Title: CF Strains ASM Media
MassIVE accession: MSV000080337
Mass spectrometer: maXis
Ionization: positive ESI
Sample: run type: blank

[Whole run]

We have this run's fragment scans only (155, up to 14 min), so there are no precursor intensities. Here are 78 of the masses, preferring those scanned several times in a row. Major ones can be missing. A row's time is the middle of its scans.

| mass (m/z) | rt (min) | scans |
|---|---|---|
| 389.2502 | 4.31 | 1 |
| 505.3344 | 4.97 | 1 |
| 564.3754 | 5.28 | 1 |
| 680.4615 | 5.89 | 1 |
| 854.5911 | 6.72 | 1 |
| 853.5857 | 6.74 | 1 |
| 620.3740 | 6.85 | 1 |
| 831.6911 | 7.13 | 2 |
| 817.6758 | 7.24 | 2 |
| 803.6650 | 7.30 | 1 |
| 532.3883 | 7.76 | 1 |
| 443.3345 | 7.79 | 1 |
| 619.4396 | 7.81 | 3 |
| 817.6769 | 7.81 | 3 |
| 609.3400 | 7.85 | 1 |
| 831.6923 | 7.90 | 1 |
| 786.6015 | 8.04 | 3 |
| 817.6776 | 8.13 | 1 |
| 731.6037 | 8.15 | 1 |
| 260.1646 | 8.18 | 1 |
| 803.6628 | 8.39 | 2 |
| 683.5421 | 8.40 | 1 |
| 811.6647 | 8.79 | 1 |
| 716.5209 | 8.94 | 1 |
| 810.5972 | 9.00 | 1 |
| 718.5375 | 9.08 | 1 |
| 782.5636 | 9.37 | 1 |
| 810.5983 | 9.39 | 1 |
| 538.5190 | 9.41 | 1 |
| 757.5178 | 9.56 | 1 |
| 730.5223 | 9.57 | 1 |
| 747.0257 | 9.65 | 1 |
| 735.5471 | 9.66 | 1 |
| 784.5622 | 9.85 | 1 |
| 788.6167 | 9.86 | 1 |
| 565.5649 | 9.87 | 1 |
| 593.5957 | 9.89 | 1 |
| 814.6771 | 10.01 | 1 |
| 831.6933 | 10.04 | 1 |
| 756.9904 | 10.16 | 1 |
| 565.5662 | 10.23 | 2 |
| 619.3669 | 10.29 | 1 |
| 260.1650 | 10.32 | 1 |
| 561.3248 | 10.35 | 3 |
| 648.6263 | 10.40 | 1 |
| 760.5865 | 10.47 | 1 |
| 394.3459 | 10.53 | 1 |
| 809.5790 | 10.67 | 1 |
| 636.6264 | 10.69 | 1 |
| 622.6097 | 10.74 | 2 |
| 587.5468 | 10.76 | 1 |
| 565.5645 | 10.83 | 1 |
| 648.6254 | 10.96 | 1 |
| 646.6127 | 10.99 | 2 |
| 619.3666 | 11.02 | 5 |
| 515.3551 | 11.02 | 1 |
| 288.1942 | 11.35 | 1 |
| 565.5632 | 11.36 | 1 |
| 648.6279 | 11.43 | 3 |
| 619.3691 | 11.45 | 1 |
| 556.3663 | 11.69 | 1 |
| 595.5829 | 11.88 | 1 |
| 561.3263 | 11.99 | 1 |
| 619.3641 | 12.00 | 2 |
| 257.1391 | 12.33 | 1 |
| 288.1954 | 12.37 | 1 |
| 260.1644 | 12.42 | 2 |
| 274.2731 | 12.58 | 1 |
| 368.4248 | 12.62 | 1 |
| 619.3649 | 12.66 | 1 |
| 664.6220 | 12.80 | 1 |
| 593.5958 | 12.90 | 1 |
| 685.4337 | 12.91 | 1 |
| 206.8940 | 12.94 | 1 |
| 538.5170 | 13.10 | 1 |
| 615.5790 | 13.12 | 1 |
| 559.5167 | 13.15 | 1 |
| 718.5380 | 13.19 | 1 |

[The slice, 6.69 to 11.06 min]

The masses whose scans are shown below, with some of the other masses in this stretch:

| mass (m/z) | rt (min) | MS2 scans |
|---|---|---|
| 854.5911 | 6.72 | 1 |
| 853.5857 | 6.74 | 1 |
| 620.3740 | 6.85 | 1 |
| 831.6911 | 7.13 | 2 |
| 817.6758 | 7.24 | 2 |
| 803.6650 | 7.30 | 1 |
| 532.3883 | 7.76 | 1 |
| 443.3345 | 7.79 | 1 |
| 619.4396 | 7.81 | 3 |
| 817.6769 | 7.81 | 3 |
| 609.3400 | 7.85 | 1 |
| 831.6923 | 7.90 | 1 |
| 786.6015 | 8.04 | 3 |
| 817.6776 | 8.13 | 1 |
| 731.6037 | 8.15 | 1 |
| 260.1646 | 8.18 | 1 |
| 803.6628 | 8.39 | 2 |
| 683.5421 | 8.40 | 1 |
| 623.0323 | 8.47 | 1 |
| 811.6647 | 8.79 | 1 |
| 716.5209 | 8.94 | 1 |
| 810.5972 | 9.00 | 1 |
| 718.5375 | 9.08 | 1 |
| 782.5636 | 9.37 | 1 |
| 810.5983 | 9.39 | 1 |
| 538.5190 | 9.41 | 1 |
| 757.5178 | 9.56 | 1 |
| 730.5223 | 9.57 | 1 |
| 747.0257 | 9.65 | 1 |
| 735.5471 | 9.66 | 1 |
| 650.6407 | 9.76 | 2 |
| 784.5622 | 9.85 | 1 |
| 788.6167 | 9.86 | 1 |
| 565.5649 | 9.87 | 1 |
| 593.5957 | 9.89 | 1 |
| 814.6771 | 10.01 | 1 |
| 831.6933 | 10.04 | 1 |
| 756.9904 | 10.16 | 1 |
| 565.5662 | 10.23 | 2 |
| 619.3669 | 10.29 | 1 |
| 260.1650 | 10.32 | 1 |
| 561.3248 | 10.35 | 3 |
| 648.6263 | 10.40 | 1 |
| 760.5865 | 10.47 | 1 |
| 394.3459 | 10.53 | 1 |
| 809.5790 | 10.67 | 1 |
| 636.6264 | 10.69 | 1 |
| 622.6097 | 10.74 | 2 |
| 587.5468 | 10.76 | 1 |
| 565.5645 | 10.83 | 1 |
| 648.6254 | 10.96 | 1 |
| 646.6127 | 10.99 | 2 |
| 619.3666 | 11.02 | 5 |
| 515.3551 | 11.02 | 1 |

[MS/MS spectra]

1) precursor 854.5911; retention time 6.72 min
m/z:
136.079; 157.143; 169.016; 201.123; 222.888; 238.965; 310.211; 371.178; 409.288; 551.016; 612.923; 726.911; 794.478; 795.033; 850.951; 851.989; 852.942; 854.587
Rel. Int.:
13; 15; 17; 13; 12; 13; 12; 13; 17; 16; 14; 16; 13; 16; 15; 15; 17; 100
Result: Ion formula probably C45H86NNaO10P+. Another ion of the same compound would help confirm this.

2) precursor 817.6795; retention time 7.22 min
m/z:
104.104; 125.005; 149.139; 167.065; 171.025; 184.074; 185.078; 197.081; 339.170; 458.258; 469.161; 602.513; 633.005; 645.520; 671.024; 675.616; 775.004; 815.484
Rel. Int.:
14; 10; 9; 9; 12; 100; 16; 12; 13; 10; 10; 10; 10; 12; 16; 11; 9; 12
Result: Likely the lipid PC O-38:2 (C46H90NO7P, [M+NH4]+). Confidence 0.74.
Peak formulas, by exact mass: m/z 645.520 C37H74O6P+; m/z 197.081 C10H13O4+; m/z 184.074 C5H15NO4P+

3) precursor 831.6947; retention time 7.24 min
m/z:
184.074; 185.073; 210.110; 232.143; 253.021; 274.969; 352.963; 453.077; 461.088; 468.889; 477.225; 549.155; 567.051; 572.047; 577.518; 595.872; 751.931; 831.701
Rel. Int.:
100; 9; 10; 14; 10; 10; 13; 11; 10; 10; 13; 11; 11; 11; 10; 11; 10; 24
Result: A weak lead: SM 42:0;O4, C47H97N2O8P, [M+H-H2O]+.

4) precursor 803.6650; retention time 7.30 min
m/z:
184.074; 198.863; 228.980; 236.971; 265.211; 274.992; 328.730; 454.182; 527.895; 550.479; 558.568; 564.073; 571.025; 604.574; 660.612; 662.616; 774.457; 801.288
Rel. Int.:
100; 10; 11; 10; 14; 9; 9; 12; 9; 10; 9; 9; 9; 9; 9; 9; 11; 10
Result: Ion formula probably C45H92N2O7P+.
Peak formulas, by exact mass: m/z 662.616 C39H85NO4P+; m/z 604.574 C36H79NO3P+; m/z 550.479 C34H64NO4+; m/z 265.211 C12H29N2O4+; m/z 184.074 C5H15NO4P+

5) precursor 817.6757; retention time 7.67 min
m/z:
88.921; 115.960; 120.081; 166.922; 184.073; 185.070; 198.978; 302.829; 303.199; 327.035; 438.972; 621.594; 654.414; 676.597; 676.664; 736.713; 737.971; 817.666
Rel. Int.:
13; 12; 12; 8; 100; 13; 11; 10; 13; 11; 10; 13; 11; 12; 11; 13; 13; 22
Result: Ion formula probably C46H94N2O7P+. A better scan would help confirm this. Confidence 0.72.
Peak formulas, by exact mass: m/z 676.664 C44H86NO3+; m/z 676.597 C39H83NO5P+; m/z 198.978 C7H4O5P+; m/z 184.073 C5H15NO4P+; m/z 120.081 C8H10N+

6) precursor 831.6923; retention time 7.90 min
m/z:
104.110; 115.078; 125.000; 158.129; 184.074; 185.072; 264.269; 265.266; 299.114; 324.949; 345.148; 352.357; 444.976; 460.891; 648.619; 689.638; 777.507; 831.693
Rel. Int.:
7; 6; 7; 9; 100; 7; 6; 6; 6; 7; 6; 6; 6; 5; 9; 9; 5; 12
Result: Ion formula probably C47H96N2O7P+. Confidence 0.74.
Peak formulas, by exact mass: m/z 831.693 C47H96N2O7P+ (precursor); m/z 352.357 C23H46NO+; m/z 265.266 C17H33N2+; m/z 264.269 C18H34N+; m/z 125.000 C2H6O4P+

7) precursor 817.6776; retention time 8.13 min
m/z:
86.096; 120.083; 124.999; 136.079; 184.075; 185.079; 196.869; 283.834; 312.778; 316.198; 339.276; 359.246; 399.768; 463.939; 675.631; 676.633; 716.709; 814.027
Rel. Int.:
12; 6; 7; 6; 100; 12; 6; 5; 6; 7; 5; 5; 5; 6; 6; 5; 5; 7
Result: Ion formula probably C46H94N2O7P+. Confidence 0.74. Likely class: Glycerophospholipids.
Peak formulas, by exact mass: m/z 676.633 C40H87NO4P+; m/z 339.276 C16H40N2O3P+; m/z 86.096 C5H12N+

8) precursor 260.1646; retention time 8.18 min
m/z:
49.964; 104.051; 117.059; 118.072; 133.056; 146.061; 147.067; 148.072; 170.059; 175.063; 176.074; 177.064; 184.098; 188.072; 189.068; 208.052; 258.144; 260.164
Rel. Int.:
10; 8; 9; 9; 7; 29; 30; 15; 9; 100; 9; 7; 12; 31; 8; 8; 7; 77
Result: Ion C16H22NO2+, likely [M+H]+ of C16H21NO2; structure open. A better scan would help confirm this. Confidence 0.91.
Peak formulas, by exact mass: m/z 260.164 C16H22NO2+ (precursor); m/z 188.072 C11H10NO2+; m/z 146.061 C9H8NO+
Chance of each structure for C16H21NO2 [M+H]+: 0.13 2-heptyl-3-hydroxy-4(1H)-Quinolone, CCCCCCCc1nc2ccccc2c(O)c1O; 0.87 other

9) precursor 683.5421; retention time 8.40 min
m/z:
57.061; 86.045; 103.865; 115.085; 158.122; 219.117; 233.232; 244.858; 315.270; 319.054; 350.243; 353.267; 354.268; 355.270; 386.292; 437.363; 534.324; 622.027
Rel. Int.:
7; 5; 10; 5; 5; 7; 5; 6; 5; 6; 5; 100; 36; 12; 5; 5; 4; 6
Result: The ion is C38H76NaO8+. A better scan would help confirm this. Confidence 0.91.
Peak formulas, by exact mass: m/z 437.363 C25H50NaO4+; m/z 315.270 C22H35O+

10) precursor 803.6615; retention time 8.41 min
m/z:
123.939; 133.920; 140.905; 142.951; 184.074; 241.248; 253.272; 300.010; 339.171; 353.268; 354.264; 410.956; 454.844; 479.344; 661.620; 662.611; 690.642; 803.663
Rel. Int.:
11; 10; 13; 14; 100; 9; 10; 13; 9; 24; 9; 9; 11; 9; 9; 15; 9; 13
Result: A weak lead: SM 40:1;O3, C45H91N2O7P, [M+H]+. A better scan would help confirm this. Confidence 0.69.
Peak formulas, by exact mass: m/z 803.663 C45H92N2O7P+ (precursor); m/z 690.642 C44H84NO4+; m/z 662.611 C42H80NO4+; m/z 354.264 C20H36NO4+; m/z 353.268 C21H37O4+; m/z 184.074 C5H15NO4P+

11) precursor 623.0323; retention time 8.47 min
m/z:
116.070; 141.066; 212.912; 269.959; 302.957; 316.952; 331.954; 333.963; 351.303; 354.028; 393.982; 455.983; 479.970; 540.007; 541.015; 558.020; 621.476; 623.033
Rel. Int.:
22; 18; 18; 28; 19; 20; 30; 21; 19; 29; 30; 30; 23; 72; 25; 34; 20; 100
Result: Small ions: 116.070 C5H10NO2+.

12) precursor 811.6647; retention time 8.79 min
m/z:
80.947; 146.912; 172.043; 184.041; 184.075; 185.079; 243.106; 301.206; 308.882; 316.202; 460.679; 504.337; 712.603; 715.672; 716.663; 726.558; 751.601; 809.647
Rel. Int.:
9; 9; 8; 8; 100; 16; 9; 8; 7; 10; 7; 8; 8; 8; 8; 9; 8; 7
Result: Likely the lipid SM 42:2;O3 (C47H93N2O7P, [M+H-H2O]+). Confidence 0.74.
Peak formulas, by exact mass: m/z 751.601 C45H84O6P+; m/z 712.603 C42H83NO5P+; m/z 316.202 C16H31NO3P+

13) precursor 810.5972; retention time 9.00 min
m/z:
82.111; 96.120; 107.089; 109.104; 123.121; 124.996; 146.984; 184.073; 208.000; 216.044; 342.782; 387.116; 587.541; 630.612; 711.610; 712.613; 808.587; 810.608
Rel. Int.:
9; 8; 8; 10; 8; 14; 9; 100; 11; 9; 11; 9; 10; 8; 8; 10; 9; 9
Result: Likely the lipid PC 38:4 (C46H84NO8P, [M+H]+). Confidence 0.81.
Peak formulas, by exact mass: m/z 810.608 C46H85NO8P+ (precursor); m/z 587.541 C39H71O3+; m/z 208.000 C5H7NO6P+; m/z 184.073 C5H15NO4P+; m/z 146.984 C4H4O4P+

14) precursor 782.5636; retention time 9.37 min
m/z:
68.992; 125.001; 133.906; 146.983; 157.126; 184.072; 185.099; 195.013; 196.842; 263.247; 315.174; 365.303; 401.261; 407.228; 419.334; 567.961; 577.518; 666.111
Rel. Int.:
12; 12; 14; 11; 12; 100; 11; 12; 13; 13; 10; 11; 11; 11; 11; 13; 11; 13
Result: A weak lead: PC 36:4, C44H80NO8P, [M+H]+. A better scan would help confirm this. Confidence 0.64.
Peak formulas, by exact mass: m/z 577.518 C37H69O4+; m/z 365.303 C23H41O3+; m/z 184.072 C5H15NO4P+; m/z 146.983 C4H4O4P+; m/z 125.001 C2H6O4P+

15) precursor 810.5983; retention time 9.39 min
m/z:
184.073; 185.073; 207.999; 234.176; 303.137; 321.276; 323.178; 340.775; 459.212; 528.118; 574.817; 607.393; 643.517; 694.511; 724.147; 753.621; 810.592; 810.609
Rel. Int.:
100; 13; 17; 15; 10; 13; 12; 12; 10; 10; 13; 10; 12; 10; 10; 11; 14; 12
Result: Likely the lipid PC 38:4 (C46H84NO8P, [M+H]+). Confidence 0.74.
Peak formulas, by exact mass: m/z 810.609 C46H85NO8P+ (precursor); m/z 810.592 C46H85NO8P+ (precursor); m/z 459.212 C22H36O8P+; m/z 321.276 C21H37O2+; m/z 184.073 C5H15NO4P+

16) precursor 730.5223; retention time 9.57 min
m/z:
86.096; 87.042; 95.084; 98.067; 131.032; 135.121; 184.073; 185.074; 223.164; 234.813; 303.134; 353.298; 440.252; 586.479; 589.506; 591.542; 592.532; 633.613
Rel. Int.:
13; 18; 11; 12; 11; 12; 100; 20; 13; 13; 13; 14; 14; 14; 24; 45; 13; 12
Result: Mass differences fit C2H8NO4P to 589.506. Small ions: 86.096 C5H12N+.

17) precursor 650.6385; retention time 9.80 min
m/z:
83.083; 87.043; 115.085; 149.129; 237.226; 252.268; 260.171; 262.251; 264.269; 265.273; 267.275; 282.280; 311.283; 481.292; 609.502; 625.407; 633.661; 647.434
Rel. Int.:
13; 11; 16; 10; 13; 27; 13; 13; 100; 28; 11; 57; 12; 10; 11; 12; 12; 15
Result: Small ions: 115.085 C5H11N2O+, 87.043 C4H7O2+.

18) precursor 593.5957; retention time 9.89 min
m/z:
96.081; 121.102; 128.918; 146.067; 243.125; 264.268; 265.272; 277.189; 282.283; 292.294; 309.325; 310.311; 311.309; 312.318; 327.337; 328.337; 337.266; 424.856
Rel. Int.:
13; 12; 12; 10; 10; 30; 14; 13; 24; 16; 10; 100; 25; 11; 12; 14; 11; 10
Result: Ion formula probably C38H77N2O2+. Confidence 0.56.
Peak formulas, by exact mass: m/z 327.337 C20H43N2O+; m/z 310.311 C20H40NO+; m/z 309.325 C20H41N2+; m/z 264.268 C18H34N+; m/z 121.102 C9H13+; m/z 96.081 C6H10N+
Chance of each structure for C38H76N2O2 [M+H]+: 0.45 CCCCCCCCCCCCCCCCCC(=O)NCCNC(=O)CCCCCCCCCCCCCCCCC; 0.55 other

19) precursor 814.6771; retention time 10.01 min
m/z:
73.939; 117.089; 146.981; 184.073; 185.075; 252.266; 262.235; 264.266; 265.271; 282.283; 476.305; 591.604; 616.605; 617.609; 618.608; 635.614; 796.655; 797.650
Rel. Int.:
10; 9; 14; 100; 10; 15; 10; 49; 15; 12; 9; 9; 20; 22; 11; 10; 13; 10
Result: Mass differences fit NH3 to 797.650.

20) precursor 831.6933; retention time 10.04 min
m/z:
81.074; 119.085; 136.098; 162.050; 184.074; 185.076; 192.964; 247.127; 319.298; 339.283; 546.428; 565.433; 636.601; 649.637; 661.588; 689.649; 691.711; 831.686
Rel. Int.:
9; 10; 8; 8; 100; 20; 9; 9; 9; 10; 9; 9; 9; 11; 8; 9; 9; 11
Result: Ion formula probably C47H96N2O7P+. Confidence 0.74.
Peak formulas, by exact mass: m/z 831.686 C47H96N2O7P+ (precursor); m/z 661.588 C39H82O5P+; m/z 565.433 C29H62N2O6P+; m/z 546.428 C30H61NO5P+; m/z 184.074 C5H15NO4P+; m/z 136.098 C5H14NO3+; m/z 119.085 C9H11+

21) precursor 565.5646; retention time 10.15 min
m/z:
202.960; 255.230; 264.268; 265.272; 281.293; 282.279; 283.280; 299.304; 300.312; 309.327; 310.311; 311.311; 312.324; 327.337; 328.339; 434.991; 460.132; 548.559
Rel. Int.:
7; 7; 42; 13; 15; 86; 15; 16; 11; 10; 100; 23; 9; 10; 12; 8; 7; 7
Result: Tentatively N-[2-(hexadecanoylamino)ethyl]octadecanamide, CCCCCCCCCCCCCCCCCC(=O)NCCNC(=O)CCCCCCCCCCCCCCC or a related isomer (C36H72N2O2, [M+H]+). A better scan would help confirm this. Confidence 0.69.
Peak formulas, by exact mass: m/z 327.337 C20H43N2O+; m/z 312.324 C20H42NO+; m/z 310.311 C20H40NO+; m/z 309.327 C20H41N2+; m/z 299.304 C18H39N2O+; m/z 282.279 C18H36NO+; m/z 281.293 C18H37N2+; m/z 264.268 C18H34N+; m/z 255.230 C16H31O2+

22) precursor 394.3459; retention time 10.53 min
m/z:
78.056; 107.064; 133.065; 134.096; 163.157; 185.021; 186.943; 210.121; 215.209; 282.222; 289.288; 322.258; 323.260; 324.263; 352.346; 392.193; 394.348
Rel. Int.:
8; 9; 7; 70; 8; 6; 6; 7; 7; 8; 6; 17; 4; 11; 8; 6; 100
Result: Ion C28H44N+, likely [M+H]+ of C28H43N; structure open. A better scan would help confirm this. Confidence 0.88.
Peak formulas, by exact mass: m/z 394.348 C28H44N+ (precursor); m/z 289.288 C21H37+; m/z 282.222 C20H28N+; m/z 134.096 C9H12N+

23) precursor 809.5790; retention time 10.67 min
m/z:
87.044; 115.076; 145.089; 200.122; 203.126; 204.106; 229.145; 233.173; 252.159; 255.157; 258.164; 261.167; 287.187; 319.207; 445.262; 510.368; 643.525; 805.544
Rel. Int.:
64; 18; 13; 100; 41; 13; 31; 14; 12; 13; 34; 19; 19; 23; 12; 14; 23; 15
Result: Ion formula probably C45H82N2O8P+. Confidence 0.57.
Peak formulas, by exact mass: m/z 319.207 C23H27O+; m/z 252.159 C14H22NO3+; m/z 233.173 C12H25O4+; m/z 203.126 C10H19O4+; m/z 115.076 C6H11O2+; m/z 87.044 C4H7O2+

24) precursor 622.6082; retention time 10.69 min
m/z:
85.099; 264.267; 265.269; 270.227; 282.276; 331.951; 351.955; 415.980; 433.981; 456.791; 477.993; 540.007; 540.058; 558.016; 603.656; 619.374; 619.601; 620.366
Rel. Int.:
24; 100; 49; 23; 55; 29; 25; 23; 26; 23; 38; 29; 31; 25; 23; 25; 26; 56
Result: Ion formula probably C40H80NO3+. A better scan would help confirm this.

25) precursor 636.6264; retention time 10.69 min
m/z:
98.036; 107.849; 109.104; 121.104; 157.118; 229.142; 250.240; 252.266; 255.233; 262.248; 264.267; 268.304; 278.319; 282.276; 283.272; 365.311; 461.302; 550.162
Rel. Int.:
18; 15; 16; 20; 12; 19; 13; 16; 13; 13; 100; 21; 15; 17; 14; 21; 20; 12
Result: Likely the lipid Cer 41:1;O2 (C41H81NO3, [M+H]+). Some main peaks are unassigned, so the spectrum may be mixed.

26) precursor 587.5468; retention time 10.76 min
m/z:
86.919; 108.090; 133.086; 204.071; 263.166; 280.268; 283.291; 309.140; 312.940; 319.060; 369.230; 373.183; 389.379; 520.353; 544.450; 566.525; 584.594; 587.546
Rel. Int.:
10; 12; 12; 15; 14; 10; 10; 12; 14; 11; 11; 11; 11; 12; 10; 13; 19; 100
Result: Ion formula probably C36H72N2NaO2+. Another ion of the same compound would help confirm this.

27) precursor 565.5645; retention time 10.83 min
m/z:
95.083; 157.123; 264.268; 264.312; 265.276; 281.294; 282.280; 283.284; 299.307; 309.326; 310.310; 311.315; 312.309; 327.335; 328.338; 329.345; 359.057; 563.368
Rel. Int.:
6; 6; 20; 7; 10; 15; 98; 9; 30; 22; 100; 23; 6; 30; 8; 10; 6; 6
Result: Tentatively N-[2-(hexadecanoylamino)ethyl]octadecanamide, CCCCCCCCCCCCCCCCCC(=O)NCCNC(=O)CCCCCCCCCCCCCCC or a related isomer (C36H72N2O2, [M+H]+). Confidence 0.70.
Peak formulas, by exact mass: m/z 327.335 C20H43N2O+; m/z 310.310 C20H40NO+; m/z 309.326 C20H41N2+; m/z 299.307 C18H39N2O+; m/z 282.280 C18H36NO+; m/z 281.294 C18H37N2+; m/z 264.268 C18H34N+; m/z 157.123 C9H17O2+

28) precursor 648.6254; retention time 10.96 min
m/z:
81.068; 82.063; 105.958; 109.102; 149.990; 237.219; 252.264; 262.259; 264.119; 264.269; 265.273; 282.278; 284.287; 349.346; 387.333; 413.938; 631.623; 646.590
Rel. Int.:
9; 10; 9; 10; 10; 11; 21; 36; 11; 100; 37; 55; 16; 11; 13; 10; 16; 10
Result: Likely the lipid Cer 42:2;O2 (C42H81NO3, [M+H]+). Confidence 0.74.
Peak formulas, by exact mass: m/z 349.346 C24H45O+; m/z 282.278 C18H36NO+; m/z 264.269 C18H34N+; m/z 237.219 C16H29O+; m/z 109.102 C8H13+

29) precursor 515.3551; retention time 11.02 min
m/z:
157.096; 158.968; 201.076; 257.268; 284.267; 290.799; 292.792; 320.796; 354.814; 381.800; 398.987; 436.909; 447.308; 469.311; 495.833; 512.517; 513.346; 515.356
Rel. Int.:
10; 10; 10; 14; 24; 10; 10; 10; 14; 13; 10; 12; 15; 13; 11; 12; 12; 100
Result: Mass differences fit C2H6O to 469.311.

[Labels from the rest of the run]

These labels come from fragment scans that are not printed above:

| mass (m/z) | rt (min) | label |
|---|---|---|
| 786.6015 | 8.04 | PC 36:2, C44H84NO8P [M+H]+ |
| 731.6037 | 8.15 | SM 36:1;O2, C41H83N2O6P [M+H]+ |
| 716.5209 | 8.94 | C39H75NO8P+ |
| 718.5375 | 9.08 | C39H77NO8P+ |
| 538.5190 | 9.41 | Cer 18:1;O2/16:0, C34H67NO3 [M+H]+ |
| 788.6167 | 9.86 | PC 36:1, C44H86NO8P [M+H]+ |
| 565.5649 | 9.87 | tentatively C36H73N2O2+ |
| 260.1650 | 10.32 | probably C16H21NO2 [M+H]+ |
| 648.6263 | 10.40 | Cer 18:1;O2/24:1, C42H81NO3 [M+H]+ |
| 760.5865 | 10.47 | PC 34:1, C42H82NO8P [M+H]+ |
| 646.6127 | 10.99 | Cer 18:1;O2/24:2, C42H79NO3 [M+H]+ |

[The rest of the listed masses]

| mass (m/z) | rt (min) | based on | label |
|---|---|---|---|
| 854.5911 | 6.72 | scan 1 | tentatively C45H86NNaO10P+ |
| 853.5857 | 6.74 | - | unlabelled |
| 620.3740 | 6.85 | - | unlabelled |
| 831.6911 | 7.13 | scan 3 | tentatively SM 42:0;O4, C47H97N2O8P [M+H-H2O]+ |
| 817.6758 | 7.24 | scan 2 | likely PC O-38:2, C46H90NO7P [M+NH4]+ |
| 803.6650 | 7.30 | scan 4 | tentatively C45H92N2O7P+ |
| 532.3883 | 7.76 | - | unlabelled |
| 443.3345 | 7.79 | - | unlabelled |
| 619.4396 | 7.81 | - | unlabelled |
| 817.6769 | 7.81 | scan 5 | tentatively C46H94N2O7P+ |
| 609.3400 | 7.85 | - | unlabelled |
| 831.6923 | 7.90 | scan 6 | tentatively C47H96N2O7P+ |
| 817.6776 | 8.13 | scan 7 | tentatively C46H94N2O7P+ |
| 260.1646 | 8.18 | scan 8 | probably C16H21NO2 [M+H]+ |
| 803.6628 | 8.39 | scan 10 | tentatively SM 40:1;O3, C45H91N2O7P [M+H]+ |
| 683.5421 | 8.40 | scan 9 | probably C38H76NaO8+ |
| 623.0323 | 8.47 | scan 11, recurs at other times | unlabelled (perhaps background, or a peak's tail) |
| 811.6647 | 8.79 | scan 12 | likely SM 42:2;O3, C47H93N2O7P [M+H-H2O]+ |
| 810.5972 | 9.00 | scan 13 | likely PC 38:4, C46H84NO8P [M+H]+ |
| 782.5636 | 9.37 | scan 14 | tentatively PC 36:4, C44H80NO8P [M+H]+ |
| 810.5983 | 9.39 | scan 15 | likely PC 38:4, C46H84NO8P [M+H]+ |
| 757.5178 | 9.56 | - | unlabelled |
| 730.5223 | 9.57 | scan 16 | unlabelled |
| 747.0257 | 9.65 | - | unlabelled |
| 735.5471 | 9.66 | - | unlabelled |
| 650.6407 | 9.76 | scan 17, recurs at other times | unlabelled (perhaps background, or a peak's tail) |
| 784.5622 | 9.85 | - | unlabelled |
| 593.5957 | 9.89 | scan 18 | tentatively C38H77N2O2+ |
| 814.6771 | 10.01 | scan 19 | unlabelled |
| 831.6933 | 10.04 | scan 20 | tentatively C47H96N2O7P+ |
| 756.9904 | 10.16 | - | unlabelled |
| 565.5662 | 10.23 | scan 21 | tentatively N-[2-(hexadecanoylamino)ethyl]octadecanamide or an isomer, C36H72N2O2 [M+H]+, usually a lab contaminant |
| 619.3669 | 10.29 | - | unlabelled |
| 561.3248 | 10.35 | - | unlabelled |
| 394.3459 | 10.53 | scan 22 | probably C28H43N [M+H]+ |
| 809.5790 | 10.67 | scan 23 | tentatively C45H82N2O8P+ |
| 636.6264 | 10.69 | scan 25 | likely Cer 41:1;O2, C41H81NO3 [M+H]+ (the spectrum may be mixed) |
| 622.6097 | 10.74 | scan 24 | tentatively C40H80NO3+ |
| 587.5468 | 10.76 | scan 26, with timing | probably [M+Na]+ of the molecule that gives 565.5645 (tentatively N-[2-(hexadecanoylamino)ethyl]octadecanamide or an isomer), usually a lab contaminant |
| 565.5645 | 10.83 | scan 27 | tentatively N-[2-(hexadecanoylamino)ethyl]octadecanamide or an isomer, C36H72N2O2 [M+H]+, usually a lab contaminant |
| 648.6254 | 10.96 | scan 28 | likely Cer 42:2;O2, C42H81NO3 [M+H]+ |
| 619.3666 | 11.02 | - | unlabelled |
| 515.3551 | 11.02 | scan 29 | unlabelled |

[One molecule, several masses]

- At 10.83 min, 2 masses probably come from one molecule, tentatively N-[2-(hexadecanoylamino)ethyl]octadecanamide or an isomer (C36H72N2O2), usually a lab contaminant: 565.5645 [M+H]+ and 587.5468 [M+Na]+.